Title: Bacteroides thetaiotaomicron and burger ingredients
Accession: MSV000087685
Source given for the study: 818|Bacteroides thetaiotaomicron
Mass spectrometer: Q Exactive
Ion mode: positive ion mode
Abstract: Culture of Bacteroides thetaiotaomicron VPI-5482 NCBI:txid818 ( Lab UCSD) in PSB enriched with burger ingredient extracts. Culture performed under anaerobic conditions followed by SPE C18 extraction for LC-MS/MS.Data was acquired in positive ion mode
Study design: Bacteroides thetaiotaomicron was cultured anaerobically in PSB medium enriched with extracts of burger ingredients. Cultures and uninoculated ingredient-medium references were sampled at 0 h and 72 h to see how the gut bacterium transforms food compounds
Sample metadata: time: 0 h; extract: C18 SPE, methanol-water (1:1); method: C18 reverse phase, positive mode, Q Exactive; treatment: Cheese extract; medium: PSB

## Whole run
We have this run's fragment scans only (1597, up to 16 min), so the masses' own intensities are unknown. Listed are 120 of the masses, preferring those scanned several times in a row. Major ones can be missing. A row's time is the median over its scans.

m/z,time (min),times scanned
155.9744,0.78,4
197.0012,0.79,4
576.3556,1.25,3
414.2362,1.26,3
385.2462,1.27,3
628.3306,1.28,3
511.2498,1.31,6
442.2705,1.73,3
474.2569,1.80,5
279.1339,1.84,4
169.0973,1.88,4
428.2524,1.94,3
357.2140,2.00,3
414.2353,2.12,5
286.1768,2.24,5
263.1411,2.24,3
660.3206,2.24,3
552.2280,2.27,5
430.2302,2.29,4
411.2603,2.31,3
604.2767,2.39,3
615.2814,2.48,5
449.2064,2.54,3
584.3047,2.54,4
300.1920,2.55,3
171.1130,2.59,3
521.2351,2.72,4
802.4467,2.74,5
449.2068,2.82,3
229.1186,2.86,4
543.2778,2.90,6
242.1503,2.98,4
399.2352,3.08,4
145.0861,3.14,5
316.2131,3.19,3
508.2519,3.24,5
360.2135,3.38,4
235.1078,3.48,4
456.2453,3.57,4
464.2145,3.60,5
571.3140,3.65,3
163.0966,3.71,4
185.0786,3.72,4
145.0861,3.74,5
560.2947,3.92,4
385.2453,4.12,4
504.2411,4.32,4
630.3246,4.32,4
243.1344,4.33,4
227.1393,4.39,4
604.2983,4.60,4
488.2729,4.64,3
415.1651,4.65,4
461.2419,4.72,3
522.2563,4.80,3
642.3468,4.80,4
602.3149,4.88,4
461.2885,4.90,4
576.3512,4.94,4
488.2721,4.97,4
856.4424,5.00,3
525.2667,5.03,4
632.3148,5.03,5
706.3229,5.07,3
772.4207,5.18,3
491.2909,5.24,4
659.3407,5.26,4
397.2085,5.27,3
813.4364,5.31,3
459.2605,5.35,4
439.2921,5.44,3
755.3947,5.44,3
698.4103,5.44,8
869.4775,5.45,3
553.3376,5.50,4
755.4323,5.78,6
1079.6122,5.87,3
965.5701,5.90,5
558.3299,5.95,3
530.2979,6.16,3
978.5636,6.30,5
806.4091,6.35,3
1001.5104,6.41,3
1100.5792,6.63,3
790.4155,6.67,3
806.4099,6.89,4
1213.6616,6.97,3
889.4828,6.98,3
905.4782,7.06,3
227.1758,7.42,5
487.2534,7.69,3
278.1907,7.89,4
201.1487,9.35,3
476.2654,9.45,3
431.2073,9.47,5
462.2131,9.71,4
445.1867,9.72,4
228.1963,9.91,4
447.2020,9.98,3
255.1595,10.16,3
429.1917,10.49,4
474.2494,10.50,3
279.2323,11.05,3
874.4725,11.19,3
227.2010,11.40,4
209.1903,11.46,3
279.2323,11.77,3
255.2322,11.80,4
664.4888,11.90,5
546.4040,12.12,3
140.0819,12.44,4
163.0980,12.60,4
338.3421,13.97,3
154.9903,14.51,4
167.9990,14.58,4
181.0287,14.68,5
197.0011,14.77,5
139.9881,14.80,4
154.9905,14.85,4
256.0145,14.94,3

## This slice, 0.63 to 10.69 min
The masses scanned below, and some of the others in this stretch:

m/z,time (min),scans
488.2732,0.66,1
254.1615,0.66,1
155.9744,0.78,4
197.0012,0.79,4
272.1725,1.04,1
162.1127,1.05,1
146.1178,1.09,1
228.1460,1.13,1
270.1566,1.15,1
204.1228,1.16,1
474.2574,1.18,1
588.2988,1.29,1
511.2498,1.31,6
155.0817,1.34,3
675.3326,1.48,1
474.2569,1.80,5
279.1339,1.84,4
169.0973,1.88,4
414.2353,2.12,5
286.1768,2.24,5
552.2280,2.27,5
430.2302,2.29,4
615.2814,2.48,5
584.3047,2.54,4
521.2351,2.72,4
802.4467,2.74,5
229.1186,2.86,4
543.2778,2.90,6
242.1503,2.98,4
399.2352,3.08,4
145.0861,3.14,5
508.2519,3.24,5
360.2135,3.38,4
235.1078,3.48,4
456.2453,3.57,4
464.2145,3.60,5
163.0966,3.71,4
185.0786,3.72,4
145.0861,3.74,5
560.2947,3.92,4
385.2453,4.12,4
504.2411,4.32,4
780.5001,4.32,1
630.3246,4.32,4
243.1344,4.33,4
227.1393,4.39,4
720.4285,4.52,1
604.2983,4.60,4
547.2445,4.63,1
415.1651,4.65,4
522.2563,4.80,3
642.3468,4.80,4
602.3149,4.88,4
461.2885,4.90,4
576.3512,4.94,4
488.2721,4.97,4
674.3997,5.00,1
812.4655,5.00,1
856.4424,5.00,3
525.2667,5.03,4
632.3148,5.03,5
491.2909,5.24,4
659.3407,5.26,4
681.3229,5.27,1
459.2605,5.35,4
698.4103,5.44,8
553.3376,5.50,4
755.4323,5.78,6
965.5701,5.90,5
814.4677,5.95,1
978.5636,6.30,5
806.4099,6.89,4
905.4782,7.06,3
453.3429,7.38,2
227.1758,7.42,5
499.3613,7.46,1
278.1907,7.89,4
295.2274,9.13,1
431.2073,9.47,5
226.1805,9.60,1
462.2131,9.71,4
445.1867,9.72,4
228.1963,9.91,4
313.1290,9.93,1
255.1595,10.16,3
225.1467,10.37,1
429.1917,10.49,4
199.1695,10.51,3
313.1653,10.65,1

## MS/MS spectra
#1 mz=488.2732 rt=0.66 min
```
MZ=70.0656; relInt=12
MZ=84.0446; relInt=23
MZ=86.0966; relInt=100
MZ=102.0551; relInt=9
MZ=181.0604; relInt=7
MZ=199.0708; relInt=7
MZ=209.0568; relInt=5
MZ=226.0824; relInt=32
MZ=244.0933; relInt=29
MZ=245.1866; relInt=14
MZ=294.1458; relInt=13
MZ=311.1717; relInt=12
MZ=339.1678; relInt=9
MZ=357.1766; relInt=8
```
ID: C21H38N5O8+; most likely C21H37N5O8 as [M+H]+. No structure assigned. Estimated probability 0.99. Class: Polypeptides.
Peaks:
- 70.0656 = C4H8N+
- 84.0446 = C4H6NO+
- 86.0966 = C5H12N+
- 102.0551 = C4H8NO2+
- 181.0604 = C8H9N2O3+
- 199.0708 = C8H11N2O4+
- 209.0568 = C9H9N2O4+
- 226.0824 = C9H12N3O4+
- 244.0933 = C9H14N3O5+
- 245.1866 = C12H25N2O3+
- 294.1458 = C14H20N3O4+
- 311.1717 = C14H23N4O4+
- 357.1766 = C15H25N4O6+

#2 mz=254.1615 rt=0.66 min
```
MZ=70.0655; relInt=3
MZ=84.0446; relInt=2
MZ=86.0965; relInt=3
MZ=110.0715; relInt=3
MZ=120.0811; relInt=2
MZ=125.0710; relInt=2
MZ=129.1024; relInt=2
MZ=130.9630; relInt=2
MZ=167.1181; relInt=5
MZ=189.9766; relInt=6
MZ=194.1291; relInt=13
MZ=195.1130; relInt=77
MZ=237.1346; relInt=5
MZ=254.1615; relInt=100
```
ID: Ion formula C11H20N5O2+; adduct and structure open. Estimated probability 1.00. Class: Carboxylic acids and derivatives.
Peaks:
- 70.0655 = C4H8N+
- 167.1181 = C9H15N2O+ (loss of C2H5N3O)
- 194.1291 = C10H16N3O+ (loss of CH4N2O)
- 195.1130 = C10H15N2O2+ (loss of CH5N3)
- 237.1346 = C11H17N4O2+ (loss of NH3)
- 254.1615 = C11H20N5O2+ precursor

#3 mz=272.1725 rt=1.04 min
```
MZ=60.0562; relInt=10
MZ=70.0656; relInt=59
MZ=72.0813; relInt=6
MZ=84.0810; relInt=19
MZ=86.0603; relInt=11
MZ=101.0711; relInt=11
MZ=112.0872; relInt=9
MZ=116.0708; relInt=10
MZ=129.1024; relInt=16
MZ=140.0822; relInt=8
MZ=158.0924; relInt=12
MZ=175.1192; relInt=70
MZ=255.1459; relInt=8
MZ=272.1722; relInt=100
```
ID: [M+H]+ of C11H21N5O3. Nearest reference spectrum Prolylarginine, N=C(N)NCCCC(NC(=O)C1CCCN1)C(=O)O; the fit is partial, so an isomer is as likely. Class: Carboxylic acids and derivatives.
Peaks:
- 70.0656 = C4H8N+
- 72.0813 = C4H10N+
- 84.0810 = C5H10N+
- 112.0872 = C5H10N3+
- 116.0708 = C5H10NO2+
- 140.0822 = C6H10N3O+
- 158.0924 = C6H12N3O2+
- 175.1192 = C6H15N4O2+ (loss of C5H7NO)
- 255.1459 = C11H19N4O3+ (loss of NH3)
- 272.1722 = C11H22N5O3+ precursor

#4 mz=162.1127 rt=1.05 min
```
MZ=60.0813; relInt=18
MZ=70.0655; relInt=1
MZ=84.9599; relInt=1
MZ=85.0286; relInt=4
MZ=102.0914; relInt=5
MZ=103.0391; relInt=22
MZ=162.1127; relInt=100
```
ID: Ion formula C7H16NO3+; adduct and structure open. Estimated probability 1.00.
Peaks:
- 60.0813 = C3H10N+
- 85.0286 = C4H5O2+
- 102.0914 = C5H12NO+ (loss of C2H4O2)
- 103.0391 = C4H7O3+ (loss of C3H9N)
- 162.1127 = C7H16NO3+ precursor

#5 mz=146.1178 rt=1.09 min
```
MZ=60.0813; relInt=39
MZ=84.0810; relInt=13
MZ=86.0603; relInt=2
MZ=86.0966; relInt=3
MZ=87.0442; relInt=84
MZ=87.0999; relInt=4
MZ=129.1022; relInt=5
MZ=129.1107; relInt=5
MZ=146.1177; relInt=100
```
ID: Ion formula C7H16NO2+; adduct and structure open. Estimated probability 1.00.
Peaks:
- 60.0813 = C3H10N+ (loss of C4H6O2)
- 84.0810 = C5H10N+ (loss of C2H6O2)
- 87.0442 = C4H7O2+ (loss of C3H9N)
- 146.1177 = C7H16NO2+ precursor

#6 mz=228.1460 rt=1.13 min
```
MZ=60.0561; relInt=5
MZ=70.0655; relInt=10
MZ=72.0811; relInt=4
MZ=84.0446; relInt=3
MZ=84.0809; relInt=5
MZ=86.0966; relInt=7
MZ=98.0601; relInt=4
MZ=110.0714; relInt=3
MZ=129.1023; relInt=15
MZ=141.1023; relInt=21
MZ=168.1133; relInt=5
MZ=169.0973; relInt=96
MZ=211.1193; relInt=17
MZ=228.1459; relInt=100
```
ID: C9H18N5O2+; most likely C9H17N5O2 as [M+H]+. No structure assigned. Estimated probability 0.94. Class: Carboxylic acids and derivatives.
Peaks:
- 70.0655 = C4H8N+
- 84.0809 = C5H10N+
- 86.0966 = C5H12N+
- 98.0601 = C5H8NO+
- 129.1023 = C6H13N2O+ (loss of C3H5N3O)
- 141.1023 = C7H13N2O+ (loss of C2H5N3O)
- 168.1133 = C8H14N3O+ (loss of CH4N2O)
- 169.0973 = C8H13N2O2+ (loss of CH5N3)
- 211.1193 = C9H15N4O2+ (loss of NH3)
- 228.1459 = C9H18N5O2+ precursor
Possible structures for C9H17N5O2 [M+H]+ (probability):
- CC1NC(=O)C(CCCNC(=N)N)NC1=O (in silico): 13%
- not listed: 87%

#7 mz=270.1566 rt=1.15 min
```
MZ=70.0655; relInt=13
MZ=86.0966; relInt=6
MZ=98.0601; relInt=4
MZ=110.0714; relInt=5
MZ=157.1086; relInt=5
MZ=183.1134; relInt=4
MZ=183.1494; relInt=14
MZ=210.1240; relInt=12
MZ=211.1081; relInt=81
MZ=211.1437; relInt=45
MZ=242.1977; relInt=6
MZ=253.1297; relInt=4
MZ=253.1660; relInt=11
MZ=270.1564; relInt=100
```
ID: C11H20N5O3+; most likely C11H19N5O3 as [M+H]+. No structure assigned. Estimated probability 0.96. Class: Carboxylic acids and derivatives.
Peaks:
- 70.0655 = C4H8N+
- 86.0966 = C5H12N+
- 98.0601 = C5H8NO+
- 110.0714 = C5H8N3+
- 157.1086 = C6H13N4O+
- 183.1134 = C9H15N2O2+ (loss of C2H5N3O)
- 183.1494 = C10H19N2O+ (loss of CHN3O2)
- 210.1240 = C10H16N3O2+ (loss of CH4N2O)
- 211.1081 = C10H15N2O3+ (loss of CH5N3)
- 253.1297 = C11H17N4O3+ (loss of NH3)
- 270.1564 = C11H20N5O3+ precursor
Possible structures for C11H19N5O3 [M+H]+ (probability):
- N=C(N)NCCCC1NC(=O)C2CC(O)CN2C1=O (in silico): 17%
- not listed: 83%

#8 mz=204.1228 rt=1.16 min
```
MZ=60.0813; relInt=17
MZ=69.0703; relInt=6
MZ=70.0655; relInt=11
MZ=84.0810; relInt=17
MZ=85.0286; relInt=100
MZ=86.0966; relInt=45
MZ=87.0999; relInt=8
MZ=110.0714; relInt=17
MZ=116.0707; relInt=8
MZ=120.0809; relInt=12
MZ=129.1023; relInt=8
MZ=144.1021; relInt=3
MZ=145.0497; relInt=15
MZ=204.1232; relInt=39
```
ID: Acetylcarnitine, CC(=O)OC(CC(=O)O)C[N+](C)(C)C; C9H18NO4, [M]+. No standard was run. Estimated probability 0.97.
Peaks:
- 60.0813 = C3H10N+ protonated trimethylamine
- 69.0703 = C5H9+
- 70.0655 = C4H8N+
- 84.0810 = C5H10N+
- 85.0286 = C4H5O2+ acylcarnitine marker
- 86.0966 = C5H12N+
- 116.0707 = C5H10NO2+ (loss of C4H8O2)
- 120.0809 = C8H10N+
- 145.0497 = C6H9O4+ (*CC(CC(=O)O)OC(C)=O)
- 204.1232 = C9H18NO4+ precursor
Possible structures for C9H18NO4 [M]+ (probability):
- Acetylcarnitine, CC(=O)OC(CC(=O)O)C[N+](C)(C)C: 97%
- not listed: 3%

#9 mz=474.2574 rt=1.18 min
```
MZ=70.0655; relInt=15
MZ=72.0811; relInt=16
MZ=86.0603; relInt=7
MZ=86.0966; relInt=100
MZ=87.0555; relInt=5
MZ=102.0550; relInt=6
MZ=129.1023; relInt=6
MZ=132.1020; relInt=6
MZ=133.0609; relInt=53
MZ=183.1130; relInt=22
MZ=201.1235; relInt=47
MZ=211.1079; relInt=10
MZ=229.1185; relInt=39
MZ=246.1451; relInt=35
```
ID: Ion formula C20H36N5O8+; adduct and structure open. Estimated probability 1.00.
Peaks:
- 70.0655 = C4H8N+
- 72.0811 = C4H10N+
- 86.0603 = C4H8NO+
- 86.0966 = C5H12N+
- 87.0555 = C3H7N2O+
- 102.0550 = C4H8NO2+
- 129.1023 = C6H13N2O+
- 132.1020 = C6H14NO2+
- 133.0609 = C4H9N2O3+
- 183.1130 = C9H15N2O2+
- 201.1235 = C9H17N2O3+
- 211.1079 = C10H15N2O3+
- 229.1185 = C10H17N2O4+
- 246.1451 = C10H20N3O4+

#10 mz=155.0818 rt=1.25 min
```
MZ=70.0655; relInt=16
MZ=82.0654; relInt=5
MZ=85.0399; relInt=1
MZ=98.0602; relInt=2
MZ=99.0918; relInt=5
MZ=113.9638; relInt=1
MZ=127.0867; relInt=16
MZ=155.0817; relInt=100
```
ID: Ion formula C7H11N2O2+; adduct and structure open. Estimated probability 1.00. Class: Carboxylic acids and derivatives.
Peaks:
- 70.0655 = C4H8N+ (loss of C3H3NO2)
- 82.0654 = C5H8N+ (loss of C2H3NO2)
- 85.0399 = C3H5N2O+ (loss of C4H6O)
- 98.0602 = C5H8NO+ (loss of C2H3NO)
- 99.0918 = C5H11N2+ (loss of C2O2)
- 127.0867 = C6H11N2O+ (loss of CO)
- 155.0817 = C7H11N2O2+ precursor

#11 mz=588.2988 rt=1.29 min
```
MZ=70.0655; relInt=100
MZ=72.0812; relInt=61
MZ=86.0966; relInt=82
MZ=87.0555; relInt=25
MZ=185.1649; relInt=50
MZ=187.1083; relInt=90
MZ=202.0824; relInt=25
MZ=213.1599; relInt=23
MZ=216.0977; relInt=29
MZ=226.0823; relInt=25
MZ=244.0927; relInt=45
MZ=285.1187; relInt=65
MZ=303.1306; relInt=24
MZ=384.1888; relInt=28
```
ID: C24H42N7O10+; most likely C24H41N7O10 as [M+H]+. No structure assigned. Estimated probability 0.99.
Peaks:
- 70.0655 = C4H8N+
- 72.0812 = C4H10N+
- 86.0966 = C5H12N+
- 87.0555 = C3H7N2O+
- 185.1649 = C10H21N2O+
- 187.1083 = C8H15N2O3+
- 202.0824 = C7H12N3O4+
- 213.1599 = C11H21N2O2+
- 216.0977 = C8H14N3O4+
- 226.0823 = C9H12N3O4+
- 244.0927 = C9H14N3O5+
- 303.1306 = C11H19N4O6+
- 384.1888 = C16H26N5O6+

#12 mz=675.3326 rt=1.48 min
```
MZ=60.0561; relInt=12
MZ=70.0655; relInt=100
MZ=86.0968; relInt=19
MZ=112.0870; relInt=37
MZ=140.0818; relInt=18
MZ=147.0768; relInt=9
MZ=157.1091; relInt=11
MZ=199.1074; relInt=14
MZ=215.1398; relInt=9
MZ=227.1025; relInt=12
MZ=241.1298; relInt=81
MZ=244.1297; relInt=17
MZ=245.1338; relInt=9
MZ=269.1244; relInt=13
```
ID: C27H47N8O12+; most likely C27H46N8O12 as [M+H]+. No structure assigned. Estimated probability 0.95. Class: Polypeptides.
Peaks:
- 70.0655 = C4H8N+
- 86.0968 = C5H12N+
- 112.0870 = C5H10N3+
- 140.0818 = C6H10N3O+
- 147.0768 = C5H11N2O3+
- 157.1091 = C6H13N4O+
- 199.1074 = C9H15N2O3+
- 215.1398 = C10H19N2O3+
- 227.1025 = C10H15N2O4+
- 241.1298 = C10H17N4O3+
- 244.1297 = C10H18N3O4+

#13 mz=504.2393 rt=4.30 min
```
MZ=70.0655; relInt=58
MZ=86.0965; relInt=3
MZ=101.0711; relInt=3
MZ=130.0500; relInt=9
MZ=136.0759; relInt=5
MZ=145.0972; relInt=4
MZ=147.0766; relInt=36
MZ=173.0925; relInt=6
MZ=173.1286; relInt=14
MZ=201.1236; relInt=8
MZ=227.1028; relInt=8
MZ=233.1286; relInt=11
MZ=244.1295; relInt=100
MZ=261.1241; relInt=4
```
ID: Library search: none. No formula scored well. By mass alone: 173.1286 C8H17N2O2+, 173.0925 C7H13N2O3+, 147.0766 C5H11N2O3+, 136.0759 C8H10NO+, 130.0500 C5H8NO3+, 70.0655 C4H8N+. Possible markers: 70.0655 (proline immonium).

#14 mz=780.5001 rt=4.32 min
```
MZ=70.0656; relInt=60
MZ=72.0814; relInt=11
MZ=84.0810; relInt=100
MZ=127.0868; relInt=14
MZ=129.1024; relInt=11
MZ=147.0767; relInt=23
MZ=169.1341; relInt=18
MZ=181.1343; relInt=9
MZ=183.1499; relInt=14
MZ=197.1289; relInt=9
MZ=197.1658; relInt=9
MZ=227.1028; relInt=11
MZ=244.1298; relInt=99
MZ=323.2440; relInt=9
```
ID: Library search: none. No formula scored well. By mass alone: 169.1341 C9H17N2O+, 147.0767 C5H11N2O3+, 129.1024 C6H13N2O+, 127.0868 C6H11N2O+, 84.0810 C5H10N+, 72.0814 C4H10N+, 70.0656 C4H8N+. Possible markers: 84.0810 (lysine or pipecolate immonium), 70.0656 (proline immonium).

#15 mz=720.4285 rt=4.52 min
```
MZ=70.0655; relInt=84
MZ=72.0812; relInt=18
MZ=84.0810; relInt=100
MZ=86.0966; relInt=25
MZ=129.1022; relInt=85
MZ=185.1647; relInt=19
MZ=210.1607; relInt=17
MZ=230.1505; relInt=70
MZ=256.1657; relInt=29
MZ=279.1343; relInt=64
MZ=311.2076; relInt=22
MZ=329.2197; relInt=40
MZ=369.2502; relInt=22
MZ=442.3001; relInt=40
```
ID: Tentatively CCC(C)C(NC(=O)C(NC(=O)C(CCCCN)NC(=O)C(N)C(C)O)C(C)C)C(=O)N1CCCC1C(=O)NC(Cc1ccc(O)cc1)C(=O)O or a related isomer (C35H57N7O9, [M+H]+). Estimated probability 0.52. Class: Carboxylic acids and derivatives.
Peaks:
- 70.0655 = C4H8N+
- 72.0812 = C4H10N+
- 84.0810 = C5H10N+
- 86.0966 = C5H12N+
- 129.1022 = C6H13N2O+
- 185.1647 = C10H21N2O+
- 210.1607 = C11H20N3O+
- 230.1505 = C10H20N3O3+
- 256.1657 = C12H22N3O3+
- 279.1343 = C14H19N2O4+
- 329.2197 = C15H29N4O4+
- 369.2502 = C18H33N4O4+
Possible structures for C35H57N7O9 [M+H]+ (probability):
- CCC(C)C(NC(=O)C(NC(=O)C(CCCCN)NC(=O)C(N)C(C)O)C(C)C)C(=O)N1CCCC1C(=O)NC(Cc1ccc(O)cc1)C(=O)O: 14%
- not listed: 86%

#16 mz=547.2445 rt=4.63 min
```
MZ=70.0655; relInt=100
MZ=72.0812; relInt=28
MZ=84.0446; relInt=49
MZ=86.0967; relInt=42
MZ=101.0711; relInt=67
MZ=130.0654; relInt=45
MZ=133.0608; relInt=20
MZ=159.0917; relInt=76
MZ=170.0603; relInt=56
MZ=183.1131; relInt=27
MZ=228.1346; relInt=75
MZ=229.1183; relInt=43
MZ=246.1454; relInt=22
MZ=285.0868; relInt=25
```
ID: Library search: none. No formula scored well. By mass alone: 159.0917 C10H11N2+, 130.0654 C9H8N+, 101.0711 C4H9N2O+, 86.0967 C5H12N+, 84.0446 C4H6NO+, 72.0812 C4H10N+, 70.0655 C4H8N+. Possible markers: 159.0917 (tryptophan immonium), 130.0654 (indole methylene), 86.0967 (leucine or isoleucine immonium).

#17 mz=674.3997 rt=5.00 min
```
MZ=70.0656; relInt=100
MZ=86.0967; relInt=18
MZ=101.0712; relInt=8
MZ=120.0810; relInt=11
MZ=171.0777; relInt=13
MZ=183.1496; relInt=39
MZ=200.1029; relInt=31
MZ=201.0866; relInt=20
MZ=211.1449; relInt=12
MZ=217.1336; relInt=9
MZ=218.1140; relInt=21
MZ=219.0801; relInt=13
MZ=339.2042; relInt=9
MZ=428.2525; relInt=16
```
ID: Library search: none. No formula scored well. By mass alone: 120.0810 C8H10N+, 101.0712 C4H9N2O+, 86.0967 C5H12N+, 70.0656 C4H8N+. Possible markers: 86.0967 (leucine or isoleucine immonium), 70.0656 (proline immonium).

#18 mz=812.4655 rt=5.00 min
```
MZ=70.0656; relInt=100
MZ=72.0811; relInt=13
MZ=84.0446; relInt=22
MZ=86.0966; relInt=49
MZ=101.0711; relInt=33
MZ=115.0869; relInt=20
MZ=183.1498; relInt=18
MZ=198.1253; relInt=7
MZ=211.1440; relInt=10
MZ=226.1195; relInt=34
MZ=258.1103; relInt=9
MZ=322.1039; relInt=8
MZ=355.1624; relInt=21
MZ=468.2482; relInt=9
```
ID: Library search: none. No formula scored well. By mass alone: 115.0869 C5H11N2O+, 101.0711 C4H9N2O+, 86.0966 C5H12N+, 84.0446 C4H6NO+, 72.0811 C4H10N+, 70.0656 C4H8N+. Possible markers: 86.0966 (leucine or isoleucine immonium), 84.0446 (glutamate or glutamine fragment), 70.0656 (proline immonium).

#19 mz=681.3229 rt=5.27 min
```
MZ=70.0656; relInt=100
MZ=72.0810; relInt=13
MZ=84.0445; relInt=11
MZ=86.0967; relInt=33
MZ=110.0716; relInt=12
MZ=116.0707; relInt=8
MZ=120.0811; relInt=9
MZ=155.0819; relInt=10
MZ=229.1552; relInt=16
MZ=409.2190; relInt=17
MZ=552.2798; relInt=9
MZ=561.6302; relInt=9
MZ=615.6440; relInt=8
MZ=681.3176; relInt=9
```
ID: Tentatively CC(NC(=O)C(N)C(C)C)C(=O)N1CCCC1C(=O)NC(Cc1ccccc1)C(=O)N1CCCC1C(=O)NC(CCC(=O)O)C(=O)O or a related isomer (C32H46N6O9, [M+Na]+). Estimated probability 0.69. Class: Carboxylic acids and derivatives. This ion alone may not settle the call.
Peaks:
- 70.0656 = C4H8N+
- 72.0810 = C4H10N+
- 84.0445 = C4H6NO+
- 86.0967 = C5H12N+
- 110.0716 = C5H8N3+
- 116.0707 = C5H10NO2+
- 120.0811 = C8H10N+
- 155.0819 = C7H11N2O2+
- 229.1552 = C11H21N2O3+
- 552.2798 = C27H39N5NaO6+
- 681.3176 = C32H46N6NaO9+ precursor

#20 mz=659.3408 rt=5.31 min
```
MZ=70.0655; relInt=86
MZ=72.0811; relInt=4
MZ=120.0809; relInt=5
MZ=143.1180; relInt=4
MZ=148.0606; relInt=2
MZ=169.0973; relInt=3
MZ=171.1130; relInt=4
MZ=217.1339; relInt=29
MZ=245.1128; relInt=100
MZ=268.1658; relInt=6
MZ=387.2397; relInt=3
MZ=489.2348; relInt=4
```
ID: Elutes with scan 19, and the two masses fit one molecule, C32H46N6O9, as [M+Na]+ there and [M+H]+ here. [M+H]+ of C32H46N6O9; probably CC(NC(=O)C(N)C(C)C)C(=O)N1CCCC1C(=O)NC(Cc1ccccc1)C(=O)N1CCCC1C(=O)NC(CCC(=O)O)C(=O)O or a near isomer. Estimated probability 0.74. Class: Carboxylic acids and derivatives.
Peaks:
- 70.0655 = C4H8N+
- 72.0811 = C4H10N+
- 120.0809 = C8H10N+
- 171.1130 = C8H15N2O2+
- 217.1339 = C13H17N2O+
- 245.1128 = C10H17N2O5+
- 268.1658 = C13H22N3O3+

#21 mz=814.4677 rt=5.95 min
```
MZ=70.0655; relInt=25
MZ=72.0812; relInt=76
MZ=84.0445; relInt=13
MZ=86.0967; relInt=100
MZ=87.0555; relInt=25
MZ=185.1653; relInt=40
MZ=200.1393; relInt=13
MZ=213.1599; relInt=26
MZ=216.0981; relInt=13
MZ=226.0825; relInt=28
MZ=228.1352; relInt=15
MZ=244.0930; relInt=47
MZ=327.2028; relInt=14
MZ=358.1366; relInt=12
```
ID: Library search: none. No formula scored well. By mass alone: 87.0555 C3H7N2O+, 86.0967 C5H12N+, 84.0445 C4H6NO+, 72.0812 C4H10N+, 70.0655 C4H8N+. Possible markers: 86.0967 (leucine or isoleucine immonium), 70.0655 (proline immonium).

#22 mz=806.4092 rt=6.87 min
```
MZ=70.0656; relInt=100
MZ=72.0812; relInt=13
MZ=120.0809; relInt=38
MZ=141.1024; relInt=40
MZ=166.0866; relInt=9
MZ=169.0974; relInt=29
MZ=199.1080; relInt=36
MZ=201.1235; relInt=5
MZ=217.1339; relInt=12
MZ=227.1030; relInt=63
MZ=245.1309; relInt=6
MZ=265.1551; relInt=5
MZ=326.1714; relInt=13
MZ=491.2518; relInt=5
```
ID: Tentatively CC(N)C(=O)N1CCCC1C(=O)NC(Cc1ccccc1)C(=O)N1CCCC1C(=O)NC(CCC(=O)O)C(=O)NC(C(=O)NC(Cc1ccccc1)C(=O)O)C(C)C or a related isomer (C41H55N7O10, [M+H]+). Estimated probability 0.69. Class: Carboxylic acids and derivatives.
Peaks:
- 70.0656 = C4H8N+
- 72.0812 = C4H10N+
- 120.0809 = C8H10N+
- 141.1024 = C7H13N2O+
- 166.0866 = C9H12NO2+
- 169.0974 = C8H13N2O2+
- 199.1080 = C9H15N2O3+
- 201.1235 = C9H17N2O3+
- 217.1339 = C13H17N2O+
- 227.1030 = C10H15N2O4+
- 265.1551 = C14H21N2O3+
- 326.1714 = C15H24N3O5+
- 491.2518 = C24H35N4O7+

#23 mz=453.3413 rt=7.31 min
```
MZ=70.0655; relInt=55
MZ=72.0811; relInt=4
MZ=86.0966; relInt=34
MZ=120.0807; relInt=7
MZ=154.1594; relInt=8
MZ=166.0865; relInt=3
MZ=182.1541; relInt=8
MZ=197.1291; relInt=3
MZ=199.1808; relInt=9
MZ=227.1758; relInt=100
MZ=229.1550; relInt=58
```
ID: The ion at 227.1758 would be the monomer if this is a proton-bound dimer. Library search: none. No formula scored well. By mass alone: 154.1594 C10H20N+, 120.0807 C8H10N+, 86.0966 C5H12N+, 70.0655 C4H8N+. Possible markers: 86.0966 (leucine or isoleucine immonium), 70.0655 (proline immonium).

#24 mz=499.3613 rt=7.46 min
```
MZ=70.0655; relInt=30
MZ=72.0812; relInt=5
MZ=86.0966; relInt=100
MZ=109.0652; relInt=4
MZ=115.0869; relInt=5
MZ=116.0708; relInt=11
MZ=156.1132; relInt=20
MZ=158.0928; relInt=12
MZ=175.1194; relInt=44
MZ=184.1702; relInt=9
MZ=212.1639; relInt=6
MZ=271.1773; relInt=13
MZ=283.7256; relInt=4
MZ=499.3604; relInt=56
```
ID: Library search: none. No formula scored well. By mass alone: 158.0928 C6H12N3O2+, 156.1132 C7H14N3O+, 116.0708 C5H10NO2+, 115.0869 C5H11N2O+, 86.0966 C5H12N+, 72.0812 C4H10N+, 70.0655 C4H8N+. Possible markers: 86.0966 (leucine or isoleucine immonium), 70.0655 (proline immonium).

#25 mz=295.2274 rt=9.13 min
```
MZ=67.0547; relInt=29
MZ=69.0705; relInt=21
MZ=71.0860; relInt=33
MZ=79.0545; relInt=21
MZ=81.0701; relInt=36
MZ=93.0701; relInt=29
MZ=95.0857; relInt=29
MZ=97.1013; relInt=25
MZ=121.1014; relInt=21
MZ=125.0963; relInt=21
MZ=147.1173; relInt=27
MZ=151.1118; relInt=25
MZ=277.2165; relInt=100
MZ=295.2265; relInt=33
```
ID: C18H31O3+; most likely C18H30O3 as [M+H]+. No structure assigned. Estimated probability 0.96. Class: Fatty Acyls.
Peaks:
- 67.0547 = C5H7+
- 69.0705 = C5H9+
- 71.0860 = C5H11+
- 79.0545 = C6H7+
- 81.0701 = C6H9+
- 93.0701 = C7H9+
- 95.0857 = C7H11+
- 97.1013 = C7H13+
- 121.1014 = C9H13+
- 125.0963 = C8H13O+
- 147.1173 = C11H15+
- 151.1118 = C10H15O+
- 277.2165 = C18H29O2+ (loss of H2O)
- 295.2265 = C18H31O3+ precursor

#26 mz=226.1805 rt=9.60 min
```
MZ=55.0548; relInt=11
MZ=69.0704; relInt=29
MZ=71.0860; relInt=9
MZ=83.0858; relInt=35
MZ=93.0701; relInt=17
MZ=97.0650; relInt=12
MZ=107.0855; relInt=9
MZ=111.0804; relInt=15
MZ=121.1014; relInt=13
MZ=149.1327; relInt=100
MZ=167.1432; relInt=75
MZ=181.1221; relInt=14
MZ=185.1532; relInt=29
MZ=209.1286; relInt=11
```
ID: Tentative composition C13H24NO2+. Estimated probability 0.89.
Peaks:
- 55.0548 = C4H7+
- 69.0704 = C5H9+
- 71.0860 = C5H11+
- 83.0858 = C6H11+
- 93.0701 = C7H9+
- 97.0650 = C6H9O+
- 107.0855 = C8H11+
- 111.0804 = C7H11O+
- 121.1014 = C9H13+
- 149.1327 = C11H17+ (loss of C2H7NO2)
- 167.1432 = C11H19O+ (loss of C2H5NO)
- 181.1221 = C11H17O2+ (loss of C2H7N)
- 185.1532 = C11H21O2+ (loss of C2H3N)

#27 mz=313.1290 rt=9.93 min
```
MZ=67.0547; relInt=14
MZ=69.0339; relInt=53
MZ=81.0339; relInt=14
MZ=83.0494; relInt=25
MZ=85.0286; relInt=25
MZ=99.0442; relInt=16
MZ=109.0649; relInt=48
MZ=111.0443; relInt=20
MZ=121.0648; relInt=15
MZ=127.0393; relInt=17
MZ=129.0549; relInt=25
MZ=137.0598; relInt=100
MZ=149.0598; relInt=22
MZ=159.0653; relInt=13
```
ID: Tentative composition C15H21O7+. Estimated probability 0.79.
Peaks:
- 67.0547 = C5H7+
- 69.0339 = C4H5O+
- 81.0339 = C5H5O+
- 83.0494 = C5H7O+
- 85.0286 = C4H5O2+
- 99.0442 = C5H7O2+
- 109.0649 = C7H9O+
- 111.0443 = C6H7O2+
- 121.0648 = C8H9O+
- 127.0393 = C6H7O3+
- 129.0549 = C6H9O3+
- 137.0598 = C8H9O2+
- 149.0598 = C9H9O2+
- 159.0653 = C7H11O4+
Possible structures for C15H20O7 [M+H]+ (probability):
- COc1ccc(C2OCC3OC(OC)C(O)C(O)C3O2)cc1: 35%
- CCOC(=O)c1ccccc1OC1CC(O)C(O)C(CO)O1: 5%
- not listed: 60%

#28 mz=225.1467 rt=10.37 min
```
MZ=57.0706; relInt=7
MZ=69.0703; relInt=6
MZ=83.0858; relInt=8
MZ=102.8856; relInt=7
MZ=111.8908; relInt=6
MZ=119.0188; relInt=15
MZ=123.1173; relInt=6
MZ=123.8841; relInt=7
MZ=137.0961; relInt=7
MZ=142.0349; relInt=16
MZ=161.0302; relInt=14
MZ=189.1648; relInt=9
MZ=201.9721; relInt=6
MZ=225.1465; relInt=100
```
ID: Ion formula C11H22NaO3+; adduct and structure open. This ion alone may not settle the call.

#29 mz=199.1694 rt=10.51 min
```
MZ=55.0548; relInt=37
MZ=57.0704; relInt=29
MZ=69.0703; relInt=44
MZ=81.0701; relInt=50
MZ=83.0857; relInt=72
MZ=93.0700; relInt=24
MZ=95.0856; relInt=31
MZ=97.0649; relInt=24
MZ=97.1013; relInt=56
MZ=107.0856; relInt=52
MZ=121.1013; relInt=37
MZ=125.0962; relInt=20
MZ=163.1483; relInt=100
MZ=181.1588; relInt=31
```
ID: Ion formula C12H23O2+; adduct and structure open. Estimated probability 1.00.
Peaks:
- 55.0548 = C4H7+
- 57.0704 = C4H9+
- 69.0703 = C5H9+
- 81.0701 = C6H9+
- 83.0857 = C6H11+
- 93.0700 = C7H9+
- 95.0856 = C7H11+
- 97.0649 = C6H9O+
- 97.1013 = C7H13+
- 107.0856 = C8H11+
- 121.1013 = C9H13+
- 125.0962 = C8H13O+ (loss of C4H10O)
- 163.1483 = C12H19+ (loss of 2 H2O)
- 181.1588 = C12H21O+ (loss of H2O)

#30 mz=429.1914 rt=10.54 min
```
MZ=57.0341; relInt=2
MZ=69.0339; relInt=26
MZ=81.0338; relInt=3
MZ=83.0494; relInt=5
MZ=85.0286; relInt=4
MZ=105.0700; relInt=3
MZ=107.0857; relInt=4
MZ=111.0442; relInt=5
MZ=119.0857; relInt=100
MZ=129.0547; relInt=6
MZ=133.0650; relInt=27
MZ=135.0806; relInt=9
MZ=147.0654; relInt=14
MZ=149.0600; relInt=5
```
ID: Ion formula C24H29O7+; adduct and structure open. Estimated probability 0.94.
Peaks:
- 69.0339 = C4H5O+
- 83.0494 = C5H7O+
- 85.0286 = C4H5O2+
- 107.0857 = C8H11+
- 111.0442 = C6H7O2+
- 119.0857 = C9H11+
- 129.0547 = C6H9O3+
- 133.0650 = C9H9O+
- 135.0806 = C9H11O+
- 147.0654 = C6H11O4+
- 149.0600 = C9H9O2+

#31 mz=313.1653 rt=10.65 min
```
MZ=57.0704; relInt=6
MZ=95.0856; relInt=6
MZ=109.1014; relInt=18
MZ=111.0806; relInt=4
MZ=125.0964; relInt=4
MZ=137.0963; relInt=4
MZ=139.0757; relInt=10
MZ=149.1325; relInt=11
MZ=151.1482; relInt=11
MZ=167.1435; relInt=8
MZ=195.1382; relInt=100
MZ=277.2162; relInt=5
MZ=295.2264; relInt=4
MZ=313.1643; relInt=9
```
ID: Tentative composition C16H25O6+. Estimated probability 0.69.
Peaks:
- 57.0704 = C4H9+
- 95.0856 = C7H11+
- 109.1014 = C8H13+
- 125.0964 = C8H13O+
- 139.0757 = C8H11O2+
- 149.1325 = C11H17+
- 151.1482 = C11H19+
- 167.1435 = C11H19O+
- 195.1382 = C12H19O2+
- 313.1643 = C16H25O6+ precursor

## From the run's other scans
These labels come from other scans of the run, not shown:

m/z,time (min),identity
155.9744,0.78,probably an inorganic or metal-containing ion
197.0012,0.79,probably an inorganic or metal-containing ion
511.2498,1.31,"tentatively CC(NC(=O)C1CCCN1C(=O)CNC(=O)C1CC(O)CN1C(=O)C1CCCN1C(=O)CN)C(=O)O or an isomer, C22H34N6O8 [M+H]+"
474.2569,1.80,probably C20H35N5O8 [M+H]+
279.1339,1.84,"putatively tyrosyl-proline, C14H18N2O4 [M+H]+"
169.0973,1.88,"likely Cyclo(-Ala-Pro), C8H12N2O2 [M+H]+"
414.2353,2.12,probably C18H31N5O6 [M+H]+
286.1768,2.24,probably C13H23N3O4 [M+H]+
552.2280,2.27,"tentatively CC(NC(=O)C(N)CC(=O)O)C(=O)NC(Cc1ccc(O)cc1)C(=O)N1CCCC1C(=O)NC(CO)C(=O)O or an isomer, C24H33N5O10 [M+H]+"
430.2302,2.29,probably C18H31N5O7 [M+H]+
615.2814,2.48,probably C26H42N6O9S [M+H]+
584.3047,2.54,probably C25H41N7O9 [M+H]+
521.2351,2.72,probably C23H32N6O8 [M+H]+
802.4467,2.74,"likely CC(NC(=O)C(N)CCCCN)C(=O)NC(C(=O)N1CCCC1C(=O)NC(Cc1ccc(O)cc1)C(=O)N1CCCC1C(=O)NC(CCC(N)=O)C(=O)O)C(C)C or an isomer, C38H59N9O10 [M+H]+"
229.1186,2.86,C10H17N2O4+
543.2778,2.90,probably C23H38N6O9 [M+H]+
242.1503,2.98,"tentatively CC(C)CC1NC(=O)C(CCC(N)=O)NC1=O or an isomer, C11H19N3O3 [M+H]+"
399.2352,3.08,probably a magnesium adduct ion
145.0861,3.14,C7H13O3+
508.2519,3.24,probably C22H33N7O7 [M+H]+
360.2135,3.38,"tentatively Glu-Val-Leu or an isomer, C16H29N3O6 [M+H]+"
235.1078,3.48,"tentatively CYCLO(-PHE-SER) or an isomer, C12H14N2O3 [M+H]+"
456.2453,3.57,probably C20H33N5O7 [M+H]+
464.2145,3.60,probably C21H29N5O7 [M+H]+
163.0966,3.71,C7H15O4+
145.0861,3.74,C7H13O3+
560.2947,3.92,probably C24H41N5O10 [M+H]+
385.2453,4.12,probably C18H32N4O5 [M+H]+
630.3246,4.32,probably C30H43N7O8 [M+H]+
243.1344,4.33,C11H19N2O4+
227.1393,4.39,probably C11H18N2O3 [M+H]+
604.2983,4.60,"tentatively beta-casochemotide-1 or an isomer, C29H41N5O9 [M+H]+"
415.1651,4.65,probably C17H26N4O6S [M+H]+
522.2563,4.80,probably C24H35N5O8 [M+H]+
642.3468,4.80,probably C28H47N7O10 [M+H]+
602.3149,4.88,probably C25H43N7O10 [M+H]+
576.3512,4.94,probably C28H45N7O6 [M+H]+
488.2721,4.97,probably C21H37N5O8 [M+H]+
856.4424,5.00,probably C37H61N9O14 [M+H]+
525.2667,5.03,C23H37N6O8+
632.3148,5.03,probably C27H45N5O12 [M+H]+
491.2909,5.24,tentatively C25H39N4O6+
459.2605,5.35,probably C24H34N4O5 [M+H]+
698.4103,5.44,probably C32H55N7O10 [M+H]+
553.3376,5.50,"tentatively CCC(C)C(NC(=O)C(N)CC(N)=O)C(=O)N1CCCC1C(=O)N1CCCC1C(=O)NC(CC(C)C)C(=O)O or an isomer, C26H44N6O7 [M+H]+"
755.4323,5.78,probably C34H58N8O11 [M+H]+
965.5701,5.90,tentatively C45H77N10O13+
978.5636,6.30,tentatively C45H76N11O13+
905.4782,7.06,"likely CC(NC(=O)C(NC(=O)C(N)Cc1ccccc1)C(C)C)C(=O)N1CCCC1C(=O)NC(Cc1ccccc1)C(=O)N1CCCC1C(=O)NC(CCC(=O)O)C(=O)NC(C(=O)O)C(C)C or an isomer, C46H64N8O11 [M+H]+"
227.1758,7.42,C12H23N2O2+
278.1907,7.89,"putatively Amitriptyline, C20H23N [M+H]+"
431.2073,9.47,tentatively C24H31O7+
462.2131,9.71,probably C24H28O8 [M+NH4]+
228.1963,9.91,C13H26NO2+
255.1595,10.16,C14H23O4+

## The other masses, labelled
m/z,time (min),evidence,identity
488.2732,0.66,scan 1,probably C21H37N5O8 [M+H]+
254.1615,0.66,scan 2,C11H20N5O2+
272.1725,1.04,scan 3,"tentatively Prolylarginine or an isomer, C11H21N5O3 [M+H]+"
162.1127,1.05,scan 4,C7H16NO3+
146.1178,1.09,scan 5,C7H16NO2+
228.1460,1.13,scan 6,probably C9H17N5O2 [M+H]+
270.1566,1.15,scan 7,probably C11H19N5O3 [M+H]+
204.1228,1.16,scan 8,"Acetylcarnitine, C9H18NO4 [M]+"
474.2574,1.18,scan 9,C20H36N5O8+
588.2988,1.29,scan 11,probably C24H41N7O10 [M+H]+
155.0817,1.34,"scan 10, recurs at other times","C7H11N2O2+ (perhaps background, or a peak's tail)"
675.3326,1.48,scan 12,probably C27H46N8O12 [M+H]+
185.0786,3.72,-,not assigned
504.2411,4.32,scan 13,not assigned
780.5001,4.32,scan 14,not assigned
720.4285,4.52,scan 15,"tentatively CCC(C)C(NC(=O)C(NC(=O)C(CCCCN)NC(=O)C(N)C(C)O)C(C)C)C(=O)N1CCCC1C(=O)NC(Cc1ccc(O)cc1)C(=O)O or an isomer, C35H57N7O9 [M+H]+"
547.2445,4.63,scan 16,not assigned
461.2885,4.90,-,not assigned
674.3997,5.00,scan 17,not assigned
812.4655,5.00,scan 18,not assigned
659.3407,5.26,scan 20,"likely CC(NC(=O)C(N)C(C)C)C(=O)N1CCCC1C(=O)NC(Cc1ccccc1)C(=O)N1CCCC1C(=O)NC(CCC(=O)O)C(=O)O or an isomer, C32H46N6O9 [M+H]+"
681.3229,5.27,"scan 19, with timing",probably [M+Na]+ of the molecule that gives 659.3407 (C32H46N6O9)
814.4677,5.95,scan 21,not assigned
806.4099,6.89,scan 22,"tentatively CC(N)C(=O)N1CCCC1C(=O)NC(Cc1ccccc1)C(=O)N1CCCC1C(=O)NC(CCC(=O)O)C(=O)NC(C(=O)NC(Cc1ccccc1)C(=O)O)C(C)C or an isomer, C41H55N7O10 [M+H]+"
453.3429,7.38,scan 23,not assigned
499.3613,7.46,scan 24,not assigned
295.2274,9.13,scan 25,probably C18H30O3 [M+H]+
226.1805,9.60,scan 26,tentatively C13H24NO2+
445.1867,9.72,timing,probably [M+H]+ of the molecule that gives 462.2131 (C24H28O8)
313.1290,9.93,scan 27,tentatively C15H21O7+
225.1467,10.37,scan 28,probably C11H22NaO3+
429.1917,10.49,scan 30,C24H29O7+
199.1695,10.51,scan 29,C12H23O2+
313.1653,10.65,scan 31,tentatively C16H25O6+

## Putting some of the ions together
- At 5.26 min, 2 masses probably come from one molecule, likely CC(NC(=O)C(N)C(C)C)C(=O)N1CCCC1C(=O)NC(Cc1ccccc1)C(=O)N1CCCC1C(=O)NC(CCC(=O)O)C(=O)O or an isomer (C32H46N6O9): 659.3407 [M+H]+ and 681.3229 [M+Na]+.
- At 9.71 min, 2 masses probably come from one molecule, C24H28O8: 462.2131 [M+NH4]+ and 445.1867 [M+H]+.